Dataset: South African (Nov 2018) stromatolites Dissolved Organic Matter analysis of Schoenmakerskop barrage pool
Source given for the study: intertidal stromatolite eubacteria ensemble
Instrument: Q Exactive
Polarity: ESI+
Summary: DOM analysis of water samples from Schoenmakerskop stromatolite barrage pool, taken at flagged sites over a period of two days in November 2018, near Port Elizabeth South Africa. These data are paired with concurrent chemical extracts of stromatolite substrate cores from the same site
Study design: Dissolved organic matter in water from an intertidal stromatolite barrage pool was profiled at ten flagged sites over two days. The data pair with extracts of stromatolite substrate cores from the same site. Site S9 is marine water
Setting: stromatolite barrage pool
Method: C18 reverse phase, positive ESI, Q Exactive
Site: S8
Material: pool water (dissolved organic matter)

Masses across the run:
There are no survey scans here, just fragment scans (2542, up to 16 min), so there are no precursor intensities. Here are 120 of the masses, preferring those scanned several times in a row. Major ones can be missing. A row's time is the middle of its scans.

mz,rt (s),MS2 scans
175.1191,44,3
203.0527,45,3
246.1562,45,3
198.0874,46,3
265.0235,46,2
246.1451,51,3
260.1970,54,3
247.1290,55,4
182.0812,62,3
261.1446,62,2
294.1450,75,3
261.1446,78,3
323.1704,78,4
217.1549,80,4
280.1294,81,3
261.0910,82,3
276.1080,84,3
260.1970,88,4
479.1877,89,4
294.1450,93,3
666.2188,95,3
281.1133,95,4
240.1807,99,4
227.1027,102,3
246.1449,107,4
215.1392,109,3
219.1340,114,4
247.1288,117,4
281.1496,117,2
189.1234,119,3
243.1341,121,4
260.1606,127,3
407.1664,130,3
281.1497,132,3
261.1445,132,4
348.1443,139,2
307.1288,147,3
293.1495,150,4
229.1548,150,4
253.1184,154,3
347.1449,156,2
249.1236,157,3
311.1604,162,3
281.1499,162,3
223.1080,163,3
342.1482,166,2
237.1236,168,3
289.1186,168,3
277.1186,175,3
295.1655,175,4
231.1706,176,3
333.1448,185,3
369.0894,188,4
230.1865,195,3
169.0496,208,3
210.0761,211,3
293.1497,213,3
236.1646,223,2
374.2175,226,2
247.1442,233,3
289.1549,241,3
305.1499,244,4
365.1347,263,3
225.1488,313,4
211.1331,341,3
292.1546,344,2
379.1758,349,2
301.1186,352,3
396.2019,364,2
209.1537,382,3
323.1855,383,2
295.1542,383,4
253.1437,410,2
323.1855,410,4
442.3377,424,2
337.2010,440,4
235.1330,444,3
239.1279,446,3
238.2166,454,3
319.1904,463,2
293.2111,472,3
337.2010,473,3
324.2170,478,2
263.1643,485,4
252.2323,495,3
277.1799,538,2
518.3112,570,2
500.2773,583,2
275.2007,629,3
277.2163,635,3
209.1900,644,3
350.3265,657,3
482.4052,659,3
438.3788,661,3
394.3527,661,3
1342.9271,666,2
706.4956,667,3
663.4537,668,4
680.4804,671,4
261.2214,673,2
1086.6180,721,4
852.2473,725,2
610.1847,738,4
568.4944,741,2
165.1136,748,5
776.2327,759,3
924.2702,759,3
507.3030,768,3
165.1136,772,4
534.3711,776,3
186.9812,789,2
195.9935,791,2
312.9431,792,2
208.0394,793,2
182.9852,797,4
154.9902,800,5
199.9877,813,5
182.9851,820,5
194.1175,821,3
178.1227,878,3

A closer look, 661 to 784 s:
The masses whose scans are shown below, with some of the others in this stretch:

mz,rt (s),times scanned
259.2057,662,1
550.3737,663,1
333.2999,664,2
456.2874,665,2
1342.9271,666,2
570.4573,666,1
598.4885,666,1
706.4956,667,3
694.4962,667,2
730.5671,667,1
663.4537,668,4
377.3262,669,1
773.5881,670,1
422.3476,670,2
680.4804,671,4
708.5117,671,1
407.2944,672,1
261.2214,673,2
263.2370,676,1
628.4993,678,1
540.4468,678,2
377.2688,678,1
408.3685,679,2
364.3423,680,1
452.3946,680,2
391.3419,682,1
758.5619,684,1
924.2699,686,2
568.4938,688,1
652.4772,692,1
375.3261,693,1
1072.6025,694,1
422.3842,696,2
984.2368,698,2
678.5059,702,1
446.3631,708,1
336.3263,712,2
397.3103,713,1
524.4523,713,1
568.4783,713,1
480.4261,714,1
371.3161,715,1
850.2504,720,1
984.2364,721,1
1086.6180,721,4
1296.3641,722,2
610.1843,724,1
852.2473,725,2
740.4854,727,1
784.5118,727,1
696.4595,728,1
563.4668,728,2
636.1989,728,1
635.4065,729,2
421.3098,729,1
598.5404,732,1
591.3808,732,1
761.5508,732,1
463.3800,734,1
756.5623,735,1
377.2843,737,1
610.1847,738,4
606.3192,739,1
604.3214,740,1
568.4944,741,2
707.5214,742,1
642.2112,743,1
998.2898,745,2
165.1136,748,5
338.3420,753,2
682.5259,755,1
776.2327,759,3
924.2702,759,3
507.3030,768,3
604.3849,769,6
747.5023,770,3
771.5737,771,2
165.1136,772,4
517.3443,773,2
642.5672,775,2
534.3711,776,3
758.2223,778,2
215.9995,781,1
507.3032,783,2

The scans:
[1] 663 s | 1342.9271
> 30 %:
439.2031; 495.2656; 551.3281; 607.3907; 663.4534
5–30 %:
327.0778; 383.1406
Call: Ion formula probably C84H130NO8P2+. This ion alone may not settle the call. Much of the strong signal is not assigned to this ion.

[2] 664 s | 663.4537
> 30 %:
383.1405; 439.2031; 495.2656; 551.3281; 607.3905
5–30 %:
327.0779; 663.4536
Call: C42H63O4P, seen as [M+H]+. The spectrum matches Tris(2,4-di-tert-butylphenyl)phosphate, CC(C)(C)c1cc(C(C)(C)C)ccc1OP(=O)(Oc1ccc(C(C)(C)C)cc1C(C)(C)C)Oc1ccc(C(C)(C)C)cc1C(C)(C)C (MSI level 2). Compound class: Organic acids and derivatives > Organic phosphoric acids and derivatives.
Assigned peaks: 383.1405 C22H24O4P+; 439.2031 C26H32O4P+; 495.2656 C30H40O4P+; 551.3281 C34H48O4P+; 607.3905 C38H56O4P+ loss of C4H8; 663.4536 C42H64O4P+ precursor

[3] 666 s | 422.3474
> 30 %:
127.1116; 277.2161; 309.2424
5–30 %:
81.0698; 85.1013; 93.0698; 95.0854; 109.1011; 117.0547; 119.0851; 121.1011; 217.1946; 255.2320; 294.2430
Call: Ion formula probably C22H48NO6+. This scan alone may not settle the call. Estimated probability 0.72.
Assigned peaks: 81.0698 C6H9+; 85.1013 C6H13+; 93.0698 C7H9+; 95.0854 C7H11+; 109.1011 C8H13+; 117.0547 C5H9O3+; 119.0851 C9H11+; 127.1116 C8H15O+; 217.1946 C16H25+; 309.2424 C19H33O3+

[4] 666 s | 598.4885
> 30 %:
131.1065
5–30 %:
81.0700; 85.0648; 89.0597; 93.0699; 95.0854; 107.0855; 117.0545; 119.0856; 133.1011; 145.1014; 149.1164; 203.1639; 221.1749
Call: Ion formula probably C31H68NO9+. The call may need more than this one scan. Estimated probability 0.61.
Assigned peaks: 81.0700 C6H9+; 85.0648 C5H9O+; 93.0699 C7H9+; 95.0854 C7H11+; 107.0855 C8H11+; 117.0545 C5H9O3+; 119.0856 C9H11+; 131.1065 C7H15O2+; 145.1014 C11H13+; 149.1164 C7H17O3+; 203.1639 C11H23O3+; 221.1749 C11H25O4+
Candidates for C31H64O9 [M+NH4]+, with the chance of each: CCCCCCCCCCCCCCCOCCOCCOCCOCCOCCOCCOCCOCCO 0.23; CC(C)CCCC(C)CCCC(C)CCOCCOCCOCCOCCOCCOCCOCCOCCO 0.03; not listed 0.74

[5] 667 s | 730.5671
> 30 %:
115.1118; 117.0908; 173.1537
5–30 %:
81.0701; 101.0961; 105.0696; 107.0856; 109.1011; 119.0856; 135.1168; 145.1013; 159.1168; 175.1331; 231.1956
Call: Likely formula C37H76O12 ([M+NH4]+, ion C37H80NO12+). Estimated probability 0.85. Likely class: Organooxygen compounds.
Assigned peaks: 81.0701 C6H9+; 101.0961 C6H13O+; 105.0696 C8H9+; 107.0856 C8H11+; 109.1011 C8H13+; 115.1118 C7H15O+; 117.0908 C6H13O2+; 119.0856 C9H11+; 135.1168 C10H15+; 145.1013 C11H13+; 159.1168 C12H15+; 173.1537 C10H21O2+; 175.1331 C9H19O3+; 231.1956 C13H27O3+
Candidates for C37H76O12 [M+NH4]+, with the chance of each: CCCCOCC(C)OCC(C)OCC(C)OCC(C)OCC(C)OCC(C)OCC(C)OCC(C)OCC(C)OCC(C)OCC(C)O 0.38; CCCCOC(C)COC(C)COC(C)COC(C)COC(C)COC(C)COC(C)COC(C)COC(C)COC(C)COC(C)CO 0.13; CCCCOCCCOCCCOCCCOCCCOCCCOCCCOCCCOCCCOCCCOCCCOCCCO 0.03; not listed 0.46

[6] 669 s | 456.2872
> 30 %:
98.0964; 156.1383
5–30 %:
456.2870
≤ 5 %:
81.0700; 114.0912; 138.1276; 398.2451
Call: By mass alone: 156.1383 C9H18NO+, 98.0964 C6H12N+. Formula candidates: C24H43NO5P+ 0.47. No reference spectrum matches.

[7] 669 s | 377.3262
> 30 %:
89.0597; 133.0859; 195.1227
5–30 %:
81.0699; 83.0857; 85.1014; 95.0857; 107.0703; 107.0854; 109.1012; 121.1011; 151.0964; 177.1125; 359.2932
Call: Tentatively 2-[2-[2-(2-tridecoxyethoxy)ethoxy]ethoxy]ethanol, CCCCCCCCCCCCCOCCOCCOCCOCCO or a related isomer (C21H44O5, [M+H]+). Estimated probability 0.60. Likely class: Organooxygen compounds.
Assigned peaks: 81.0699 C6H9+; 83.0857 C6H11+; 85.1014 C6H13+; 95.0857 C7H11+; 107.0703 C4H11O3+; 107.0854 C8H11+; 109.1012 C8H13+; 151.0964 C6H15O4+; 195.1227 C8H19O5+

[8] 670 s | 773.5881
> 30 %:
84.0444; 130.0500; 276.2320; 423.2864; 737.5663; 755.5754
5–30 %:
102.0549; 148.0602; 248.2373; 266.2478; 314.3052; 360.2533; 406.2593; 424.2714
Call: Precursor loses H2O to 755.5754, 2 H2O to 737.5663. By mass alone: 148.0602 C5H10NO4+, 130.0500 C5H8NO3+, 102.0549 C4H8NO2+, 84.0444 C4H6NO+. No formula scored well. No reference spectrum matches.

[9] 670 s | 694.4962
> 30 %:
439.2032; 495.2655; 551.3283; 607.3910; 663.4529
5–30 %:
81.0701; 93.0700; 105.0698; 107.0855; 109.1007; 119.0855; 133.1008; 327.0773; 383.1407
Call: Precursor loses CH5N to 663.4529. By mass alone: 119.0855 C9H11+, 109.1007 C8H13+, 107.0855 C8H11+, 105.0698 C8H9+, 93.0700 C7H9+, 81.0701 C6H9+. Formula candidates: C43H69NO4P+ 0.13. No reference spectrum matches.

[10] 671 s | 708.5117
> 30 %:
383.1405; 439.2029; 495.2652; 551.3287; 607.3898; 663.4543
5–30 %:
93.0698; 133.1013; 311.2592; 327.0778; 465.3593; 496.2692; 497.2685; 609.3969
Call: Precursor loses C2H7N to 663.4543. By mass alone: 93.0698 C7H9+. No formula scored well. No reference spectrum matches.

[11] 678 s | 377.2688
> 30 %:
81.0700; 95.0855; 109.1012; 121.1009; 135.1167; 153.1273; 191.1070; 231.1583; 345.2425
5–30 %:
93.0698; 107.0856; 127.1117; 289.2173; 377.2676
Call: The ion is C23H37O4+. Estimated probability 0.91.
Assigned peaks: 81.0700 C6H9+; 93.0698 C7H9+; 95.0855 C7H11+; 107.0856 C8H11+; 109.1012 C8H13+; 127.1117 C8H15O+; 135.1167 C10H15+; 153.1273 C10H17O+; 191.1070 C12H15O2+; 231.1583 C12H23O4+; 345.2425 C22H33O3+ loss of CH4O; 377.2676 C23H37O4+ precursor

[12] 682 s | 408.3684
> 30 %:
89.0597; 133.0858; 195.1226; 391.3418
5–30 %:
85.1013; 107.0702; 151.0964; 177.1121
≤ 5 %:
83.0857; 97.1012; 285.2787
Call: Tentatively 2-[2-[2-(2-tetradecoxyethoxy)ethoxy]ethoxy]ethanol, CCCCCCCCCCCCCCOCCOCCOCCOCCO or a related isomer (C22H46O5, [M+NH4]+). Estimated probability 0.69. Likely class: Organooxygen compounds.
Assigned peaks: 85.1013 C6H13+; 107.0702 C4H11O3+; 151.0964 C6H15O4+; 195.1226 C8H19O5+; 391.3418 C22H47O5+ loss of NH3

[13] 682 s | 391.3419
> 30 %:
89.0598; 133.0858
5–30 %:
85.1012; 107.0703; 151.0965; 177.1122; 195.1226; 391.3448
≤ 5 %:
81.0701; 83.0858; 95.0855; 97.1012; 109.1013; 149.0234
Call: Comes out with scan 12, and the two masses fit one molecule, C22H46O5, as [M+NH4]+ there and [M+H]+ here. That would make the ion C22H47O5+.
Assigned peaks: 83.0858 C6H11+; 85.1012 C6H13+; 97.1012 C7H13+; 107.0703 C4H11O3+; 151.0965 C6H15O4+; 195.1226 C8H19O5+; 391.3448 C22H47O5+ precursor

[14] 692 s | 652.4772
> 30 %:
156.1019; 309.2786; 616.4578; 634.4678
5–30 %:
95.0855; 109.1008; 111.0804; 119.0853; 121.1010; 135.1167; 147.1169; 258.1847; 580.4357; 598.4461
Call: The ion is C37H66NO8+. Estimated probability 0.97.
Assigned peaks: 95.0855 C7H11+; 109.1008 C8H13+; 111.0804 C7H11O+; 119.0853 C9H11+; 135.1167 C10H15+; 147.1169 C11H15+; 156.1019 C8H14NO2+; 258.1847 C17H24NO+; 309.2786 C20H37O2+; 580.4357 C37H58NO4+; 598.4461 C37H60NO5+ loss of 3 H2O; 616.4578 C37H62NO6+ loss of 2 H2O; 634.4678 C37H64NO7+ loss of H2O

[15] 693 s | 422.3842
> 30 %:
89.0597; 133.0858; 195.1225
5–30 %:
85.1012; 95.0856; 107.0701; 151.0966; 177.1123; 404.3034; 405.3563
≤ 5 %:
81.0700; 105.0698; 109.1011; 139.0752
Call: Likely formula C23H48O5 ([M+NH4]+, ion C23H52NO5+). Estimated probability 0.95. Likely class: Organooxygen compounds.
Assigned peaks: 81.0700 C6H9+; 85.1012 C6H13+; 95.0856 C7H11+; 107.0701 C4H11O3+; 151.0966 C6H15O4+; 195.1225 C8H19O5+; 405.3563 C23H49O5+ loss of NH3
Candidates for C23H48O5 [M+NH4]+, with the chance of each: 2-[2-[2-(2-pentadecoxyethoxy)ethoxy]ethoxy]ethanol, CCCCCCCCCCCCCCCOCCOCCOCCOCCO 0.52; not listed 0.48

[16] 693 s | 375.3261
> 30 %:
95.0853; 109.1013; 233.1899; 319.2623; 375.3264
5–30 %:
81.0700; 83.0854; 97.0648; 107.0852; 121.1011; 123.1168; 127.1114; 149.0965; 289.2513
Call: The ion is C25H43O2+. Estimated probability 0.94.
Assigned peaks: 81.0700 C6H9+; 83.0854 C6H11+; 95.0853 C7H11+; 97.0648 C6H9O+; 107.0852 C8H11+; 109.1013 C8H13+; 123.1168 C9H15+; 127.1114 C8H15O+; 149.0965 C10H13O+; 233.1899 C16H25O+; 319.2623 C21H35O2+ loss of C4H8; 375.3264 C25H43O2+ precursor

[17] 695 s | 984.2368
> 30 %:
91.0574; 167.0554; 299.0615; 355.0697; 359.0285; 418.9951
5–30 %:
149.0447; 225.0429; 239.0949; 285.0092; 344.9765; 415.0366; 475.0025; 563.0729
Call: Likely siloxane background ion. Estimated probability 0.95.

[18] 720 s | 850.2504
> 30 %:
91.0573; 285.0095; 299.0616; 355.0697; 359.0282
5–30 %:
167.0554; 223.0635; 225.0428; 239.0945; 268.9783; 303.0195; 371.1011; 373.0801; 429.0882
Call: Likely siloxane background ion. Estimated probability 0.95.

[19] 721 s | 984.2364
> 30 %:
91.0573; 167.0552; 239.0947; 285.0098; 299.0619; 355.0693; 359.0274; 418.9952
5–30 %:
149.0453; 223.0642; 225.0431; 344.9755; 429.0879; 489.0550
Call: Likely siloxane background ion. Estimated probability 0.95.

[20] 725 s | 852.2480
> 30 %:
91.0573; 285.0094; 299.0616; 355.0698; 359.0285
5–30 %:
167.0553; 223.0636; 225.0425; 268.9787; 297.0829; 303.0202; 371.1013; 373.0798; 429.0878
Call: Likely siloxane background ion. Estimated probability 0.95.

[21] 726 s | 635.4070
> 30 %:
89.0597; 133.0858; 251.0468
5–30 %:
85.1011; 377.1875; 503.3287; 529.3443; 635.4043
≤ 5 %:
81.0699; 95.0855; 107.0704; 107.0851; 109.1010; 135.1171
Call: By mass alone: 89.0597 C4H9O2+, 85.1011 C6H13+. No formula scored well. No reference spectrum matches.

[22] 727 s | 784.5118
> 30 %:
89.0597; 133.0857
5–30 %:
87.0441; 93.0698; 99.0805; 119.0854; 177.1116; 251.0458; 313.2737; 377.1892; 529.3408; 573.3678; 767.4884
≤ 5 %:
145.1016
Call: By mass alone: 119.0854 C9H11+, 99.0805 C6H11O+, 93.0698 C7H9+, 89.0597 C4H9O2+, 87.0441 C4H7O2+. No formula scored well. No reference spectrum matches.

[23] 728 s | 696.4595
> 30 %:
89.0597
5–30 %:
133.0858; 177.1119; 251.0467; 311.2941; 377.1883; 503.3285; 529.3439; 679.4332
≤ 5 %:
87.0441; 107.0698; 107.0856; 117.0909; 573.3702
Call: Precursor loses NH3 to 679.4332. Formula candidates: C38H67NO8P+ 0.89. Assuming C38H67NO8P+: fragments: 679.4332 C38H64O8P+, 503.3285 C30H48O4P+, 377.1883 C21H30O4P+, 311.2941 C20H39O2+, 251.0467 C12H12O4P+, 87.0441 C4H7O2+. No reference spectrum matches.

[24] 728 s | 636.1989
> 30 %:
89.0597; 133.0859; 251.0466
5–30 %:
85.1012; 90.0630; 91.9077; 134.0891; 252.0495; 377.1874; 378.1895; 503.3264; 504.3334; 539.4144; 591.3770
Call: By mass alone: 89.0597 C4H9O2+, 85.1012 C6H13+. No formula scored well. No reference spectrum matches.

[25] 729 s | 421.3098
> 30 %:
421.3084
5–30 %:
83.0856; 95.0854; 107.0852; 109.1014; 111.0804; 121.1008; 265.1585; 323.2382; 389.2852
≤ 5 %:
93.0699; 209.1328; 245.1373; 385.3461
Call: Ion formula probably C29H41O2+. This scan alone may not settle the call. Estimated probability 0.75.
Assigned peaks: 83.0856 C6H11+; 93.0699 C7H9+; 95.0854 C7H11+; 107.0852 C8H11+; 109.1014 C8H13+; 111.0804 C7H11O+; 209.1328 C16H17+; 265.1585 C19H21O+; 421.3084 C29H41O2+ precursor

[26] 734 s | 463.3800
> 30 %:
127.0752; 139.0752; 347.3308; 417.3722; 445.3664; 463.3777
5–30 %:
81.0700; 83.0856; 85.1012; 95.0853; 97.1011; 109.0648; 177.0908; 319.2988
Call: Likely formula C29H50O4 ([M+H]+, ion C29H51O4+). Estimated probability 0.88.
Assigned peaks: 81.0700 C6H9+; 83.0856 C6H11+; 85.1012 C6H13+; 95.0853 C7H11+; 97.1011 C7H13+; 109.0648 C7H9O+; 127.0752 C7H11O2+; 139.0752 C8H11O2+; 177.0908 C11H13O2+; 319.2988 C22H39O+; 347.3308 C24H43O+; 417.3722 C28H49O2+ loss of CH2O2; 445.3664 C29H49O3+ loss of H2O; 463.3777 C29H51O4+ precursor
Candidates for C29H50O4 [M+H]+, with the chance of each: Alpha-Tocospiro A, CC(=O)C1(O)C(C)=C(C)C(=O)C12CCC(C)(CCCC(C)CCCC(C)CCCC(C)C)O2 0.15; CC(=O)C12OC(C)(CCCC(C)CCCC(C)CCCC(C)C)CCC1(O)C(=O)C(C)=C2C 0.09; CC1=C(CCC(C)(O)CCCC(C)CCCC(C)CCCC(C)C)C(=O)C2(C)OC2(C)C1=O 0.05; CC1=C(C)C(=O)C2(C)OC(C)(CCCC(C)CCCC(C)CCCC(C)C)CCC2(O)C1=O 0.04; CC1=C(C)C(=O)C2(CCC(C)(O)CCCC(C)CCCC(C)CCCC(C)C)OC2(C)C1=O 0.04; not listed 0.63

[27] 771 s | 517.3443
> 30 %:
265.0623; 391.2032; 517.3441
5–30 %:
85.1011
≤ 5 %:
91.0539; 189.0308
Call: Ion formula probably C31H50O4P+. Estimated probability 0.88. Likely class: Organic phosphoric acids and derivatives.
Assigned peaks: 85.1011 C6H13+; 189.0308 C7H10O4P+; 265.0623 C13H14O4P+; 391.2032 C22H32O4P+; 517.3441 C31H50O4P+ precursor

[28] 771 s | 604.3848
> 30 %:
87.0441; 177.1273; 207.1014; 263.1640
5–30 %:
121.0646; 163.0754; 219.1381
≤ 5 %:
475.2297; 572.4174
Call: Likely Cc1cc(CCC(=O)OCCOCCOCCOC(=O)CCc2cc(C)c(O)c(C(C)(C)C)c2)cc(C(C)(C)C)c1O (C34H50O8, [M+NH4]+). Estimated probability 0.85. Likely class: Benzene and substituted derivatives.
Assigned peaks: 87.0441 C4H7O2+; 121.0646 C8H9O+; 163.0754 C10H11O2+; 177.1273 C12H17O+ (*Cc1cc(C)c(O)c(C(C)(C)C)c1); 207.1014 C12H15O3+; 219.1381 C14H19O2+ (*C(=O)CCc1cc(C)c(O)c(C(C)(C)C)c1); 263.1640 C16H23O3+ (*CCOC(=O)CCc1cc(C)c(O)c(C(C)(C)C)c1)
Candidates for C34H50O8 [M+NH4]+, with the chance of each: Cc1cc(CCC(=O)OCCOCCOCCOC(=O)CCc2cc(C)c(O)c(C(C)(C)C)c2)cc(C(C)(C)C)c1O 0.85; not listed 0.15

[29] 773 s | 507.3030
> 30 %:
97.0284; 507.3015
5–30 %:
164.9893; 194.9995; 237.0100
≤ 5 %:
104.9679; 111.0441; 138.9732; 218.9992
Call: By mass alone: 97.0284 C5H5O2+. Formula candidates: C22H43N4O9+ 0.23. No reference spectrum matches.

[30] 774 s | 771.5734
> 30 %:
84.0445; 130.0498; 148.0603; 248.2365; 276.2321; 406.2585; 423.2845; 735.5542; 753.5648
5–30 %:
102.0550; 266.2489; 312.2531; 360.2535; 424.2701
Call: Likely formula C42H78N2O10 ([M+H]+, ion C42H79N2O10+). Estimated probability 0.80.
Assigned peaks: 84.0445 C4H6NO+; 102.0550 C4H8NO2+; 130.0498 C5H8NO3+; 148.0603 C5H10NO4+; 248.2365 C17H30N+; 276.2321 C18H30NO+; 312.2531 C18H34NO3+; 360.2535 C22H34NO3+; 406.2585 C23H36NO5+; 423.2845 C23H39N2O5+; 424.2701 C23H38NO6+

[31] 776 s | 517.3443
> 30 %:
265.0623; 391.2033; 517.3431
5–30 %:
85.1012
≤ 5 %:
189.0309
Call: Ion formula probably C31H50O4P+. Estimated probability 0.88. Likely class: Organic phosphoric acids and derivatives.
Assigned peaks: 85.1012 C6H13+; 265.0623 C13H14O4P+; 391.2033 C22H32O4P+; 517.3431 C31H50O4P+ precursor

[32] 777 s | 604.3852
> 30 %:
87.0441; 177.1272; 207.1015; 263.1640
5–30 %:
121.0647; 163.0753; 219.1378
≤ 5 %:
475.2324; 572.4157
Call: Likely Cc1cc(CCC(=O)OCCOCCOCCOC(=O)CCc2cc(C)c(O)c(C(C)(C)C)c2)cc(C(C)(C)C)c1O (C34H50O8, [M+NH4]+). Estimated probability 0.85. Likely class: Benzene and substituted derivatives.
Assigned peaks: 87.0441 C4H7O2+; 121.0647 C8H9O+; 163.0753 C10H11O2+; 177.1272 C12H17O+ (*Cc1cc(C)c(O)c(C(C)(C)C)c1); 207.1015 C12H15O3+; 219.1378 C14H19O2+ (*C(=O)CCc1cc(C)c(O)c(C(C)(C)C)c1); 263.1640 C16H23O3+ (*CCOC(=O)CCc1cc(C)c(O)c(C(C)(C)C)c1)
Candidates for C34H50O8 [M+NH4]+, with the chance of each: Cc1cc(CCC(=O)OCCOCCOCCOC(=O)CCc2cc(C)c(O)c(C(C)(C)C)c2)cc(C(C)(C)C)c1O 0.85; not listed 0.15

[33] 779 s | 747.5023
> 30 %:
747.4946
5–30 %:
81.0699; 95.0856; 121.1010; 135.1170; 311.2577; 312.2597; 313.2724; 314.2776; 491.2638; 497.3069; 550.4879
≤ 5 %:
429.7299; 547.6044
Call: By mass alone: 135.1170 C10H15+, 95.0856 C7H11+, 81.0699 C6H9+. No formula scored well. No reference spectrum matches.

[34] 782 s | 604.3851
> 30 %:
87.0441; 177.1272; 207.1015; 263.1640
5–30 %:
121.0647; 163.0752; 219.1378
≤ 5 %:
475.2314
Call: Likely Cc1cc(CCC(=O)OCCOCCOCCOC(=O)CCc2cc(C)c(O)c(C(C)(C)C)c2)cc(C(C)(C)C)c1O (C34H50O8, [M+NH4]+). Estimated probability 0.85. Likely class: Benzene and substituted derivatives.
Assigned peaks: 87.0441 C4H7O2+; 121.0647 C8H9O+; 163.0752 C10H11O2+; 177.1272 C12H17O+ (*Cc1cc(C)c(O)c(C(C)(C)C)c1); 207.1015 C12H15O3+; 219.1378 C14H19O2+ (*C(=O)CCc1cc(C)c(O)c(C(C)(C)C)c1); 263.1640 C16H23O3+ (*CCOC(=O)CCc1cc(C)c(O)c(C(C)(C)C)c1)
Candidates for C34H50O8 [M+NH4]+, with the chance of each: Cc1cc(CCC(=O)OCCOCCOCCOC(=O)CCc2cc(C)c(O)c(C(C)(C)C)c2)cc(C(C)(C)C)c1O 0.85; not listed 0.15

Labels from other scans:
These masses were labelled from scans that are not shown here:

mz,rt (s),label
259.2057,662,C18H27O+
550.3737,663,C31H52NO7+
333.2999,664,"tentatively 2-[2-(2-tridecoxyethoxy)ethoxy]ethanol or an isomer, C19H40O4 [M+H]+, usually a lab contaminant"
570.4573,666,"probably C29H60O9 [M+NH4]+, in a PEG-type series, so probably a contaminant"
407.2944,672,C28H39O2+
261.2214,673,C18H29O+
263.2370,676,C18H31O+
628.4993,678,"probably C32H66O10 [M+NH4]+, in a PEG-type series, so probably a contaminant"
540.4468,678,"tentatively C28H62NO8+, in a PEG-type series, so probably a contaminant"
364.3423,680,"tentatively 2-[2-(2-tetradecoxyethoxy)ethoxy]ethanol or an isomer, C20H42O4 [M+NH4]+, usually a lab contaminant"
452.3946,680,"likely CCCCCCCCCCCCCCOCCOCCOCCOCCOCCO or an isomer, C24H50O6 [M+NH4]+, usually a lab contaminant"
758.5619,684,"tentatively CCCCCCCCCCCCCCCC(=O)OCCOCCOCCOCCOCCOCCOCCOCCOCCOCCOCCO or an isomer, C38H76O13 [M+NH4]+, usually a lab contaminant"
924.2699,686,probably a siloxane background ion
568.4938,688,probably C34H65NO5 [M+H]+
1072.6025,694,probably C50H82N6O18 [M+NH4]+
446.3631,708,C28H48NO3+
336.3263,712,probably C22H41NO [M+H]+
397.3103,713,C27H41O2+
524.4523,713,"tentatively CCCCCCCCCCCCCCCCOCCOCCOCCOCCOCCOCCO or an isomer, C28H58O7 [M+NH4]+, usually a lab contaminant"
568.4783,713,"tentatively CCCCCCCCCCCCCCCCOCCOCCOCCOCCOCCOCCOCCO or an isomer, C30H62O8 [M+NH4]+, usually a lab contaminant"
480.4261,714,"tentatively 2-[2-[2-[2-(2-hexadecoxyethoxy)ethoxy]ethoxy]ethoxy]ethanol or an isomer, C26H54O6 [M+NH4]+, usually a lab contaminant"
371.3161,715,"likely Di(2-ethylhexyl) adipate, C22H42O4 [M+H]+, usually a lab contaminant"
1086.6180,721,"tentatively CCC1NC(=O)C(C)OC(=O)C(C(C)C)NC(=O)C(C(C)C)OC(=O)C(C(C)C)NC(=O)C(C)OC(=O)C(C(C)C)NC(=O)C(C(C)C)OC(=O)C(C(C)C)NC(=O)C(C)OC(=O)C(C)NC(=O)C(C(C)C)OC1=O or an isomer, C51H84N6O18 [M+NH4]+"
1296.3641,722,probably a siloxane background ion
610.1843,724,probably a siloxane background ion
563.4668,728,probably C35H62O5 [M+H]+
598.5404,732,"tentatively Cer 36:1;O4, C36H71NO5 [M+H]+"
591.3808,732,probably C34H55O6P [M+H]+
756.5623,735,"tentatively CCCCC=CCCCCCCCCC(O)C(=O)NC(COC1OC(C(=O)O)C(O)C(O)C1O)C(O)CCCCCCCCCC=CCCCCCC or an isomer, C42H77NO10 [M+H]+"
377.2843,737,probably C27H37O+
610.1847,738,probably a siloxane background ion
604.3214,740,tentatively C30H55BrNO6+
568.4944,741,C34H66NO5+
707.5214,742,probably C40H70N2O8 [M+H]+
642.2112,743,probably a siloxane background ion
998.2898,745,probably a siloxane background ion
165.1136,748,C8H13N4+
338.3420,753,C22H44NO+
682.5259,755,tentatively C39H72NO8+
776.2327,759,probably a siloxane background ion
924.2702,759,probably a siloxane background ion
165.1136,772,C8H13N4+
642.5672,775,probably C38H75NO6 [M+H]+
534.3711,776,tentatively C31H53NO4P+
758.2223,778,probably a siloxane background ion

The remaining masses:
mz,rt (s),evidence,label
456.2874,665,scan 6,unlabelled
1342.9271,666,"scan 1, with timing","probably [2M+NH4]+ of the molecule that gives 663.4537 (putatively Tris(2,4-di-tert-butylphenyl)phosphate), usually a lab contaminant"
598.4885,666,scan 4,"tentatively C31H68NO9+, in a PEG-type series, so probably a contaminant"
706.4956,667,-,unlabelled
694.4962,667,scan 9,unlabelled
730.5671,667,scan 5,probably C37H76O12 [M+NH4]+
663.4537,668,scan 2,"putatively Tris(2,4-di-tert-butylphenyl)phosphate, C42H63O4P [M+H]+, usually a lab contaminant"
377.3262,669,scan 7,"tentatively 2-[2-[2-(2-tridecoxyethoxy)ethoxy]ethoxy]ethanol or an isomer, C21H44O5 [M+H]+, usually a lab contaminant"
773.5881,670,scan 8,unlabelled
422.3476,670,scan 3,tentatively C22H48NO6+
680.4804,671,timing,"probably [M+NH4]+ of the molecule that gives 663.4537 (putatively Tris(2,4-di-tert-butylphenyl)phosphate), usually a lab contaminant"
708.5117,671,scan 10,unlabelled
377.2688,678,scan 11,C23H37O4+
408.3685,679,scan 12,"tentatively 2-[2-[2-(2-tetradecoxyethoxy)ethoxy]ethoxy]ethanol or an isomer, C22H46O5 [M+NH4]+, usually a lab contaminant"
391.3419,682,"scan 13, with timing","probably [M+H]+ of the molecule that gives 408.3685 (C22H46O5), usually a lab contaminant"
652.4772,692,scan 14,C37H66NO8+
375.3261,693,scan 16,C25H43O2+
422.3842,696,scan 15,"probably C23H48O5 [M+NH4]+, in a PEG-type series, so probably a contaminant"
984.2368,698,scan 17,probably a siloxane background ion
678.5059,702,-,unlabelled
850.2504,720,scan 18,probably a siloxane background ion
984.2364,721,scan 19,probably a siloxane background ion
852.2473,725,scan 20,probably a siloxane background ion
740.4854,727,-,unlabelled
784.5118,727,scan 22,unlabelled
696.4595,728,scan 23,unlabelled
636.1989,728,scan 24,unlabelled
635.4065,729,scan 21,unlabelled
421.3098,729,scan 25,tentatively C29H41O2+
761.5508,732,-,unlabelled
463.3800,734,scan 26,probably C29H50O4 [M+H]+
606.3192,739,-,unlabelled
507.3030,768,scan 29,unlabelled
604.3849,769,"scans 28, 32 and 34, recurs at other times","likely Cc1cc(CCC(=O)OCCOCCOCCOC(=O)CCc2cc(C)c(O)c(C(C)(C)C)c2)cc(C(C)(C)C)c1O, C34H50O8 [M+NH4]+, usually a lab contaminant (perhaps background, or a peak's tail)"
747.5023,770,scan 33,unlabelled
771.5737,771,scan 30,probably C42H78N2O10 [M+H]+
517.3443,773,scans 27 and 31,tentatively C31H50O4P+
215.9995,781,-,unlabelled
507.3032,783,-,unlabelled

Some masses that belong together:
- At 668 s, 3 masses probably come from one molecule, putatively Tris(2,4-di-tert-butylphenyl)phosphate (C42H63O4P), usually a lab contaminant: 663.4537 [M+H]+, 680.4804 [M+NH4]+ and 1342.9271 [2M+NH4]+.
- At 679 s, 2 masses probably come from one molecule, tentatively 2-[2-[2-(2-tetradecoxyethoxy)ethoxy]ethoxy]ethanol or an isomer (C22H46O5), usually a lab contaminant: 408.3685 [M+NH4]+ and 391.3419 [M+H]+.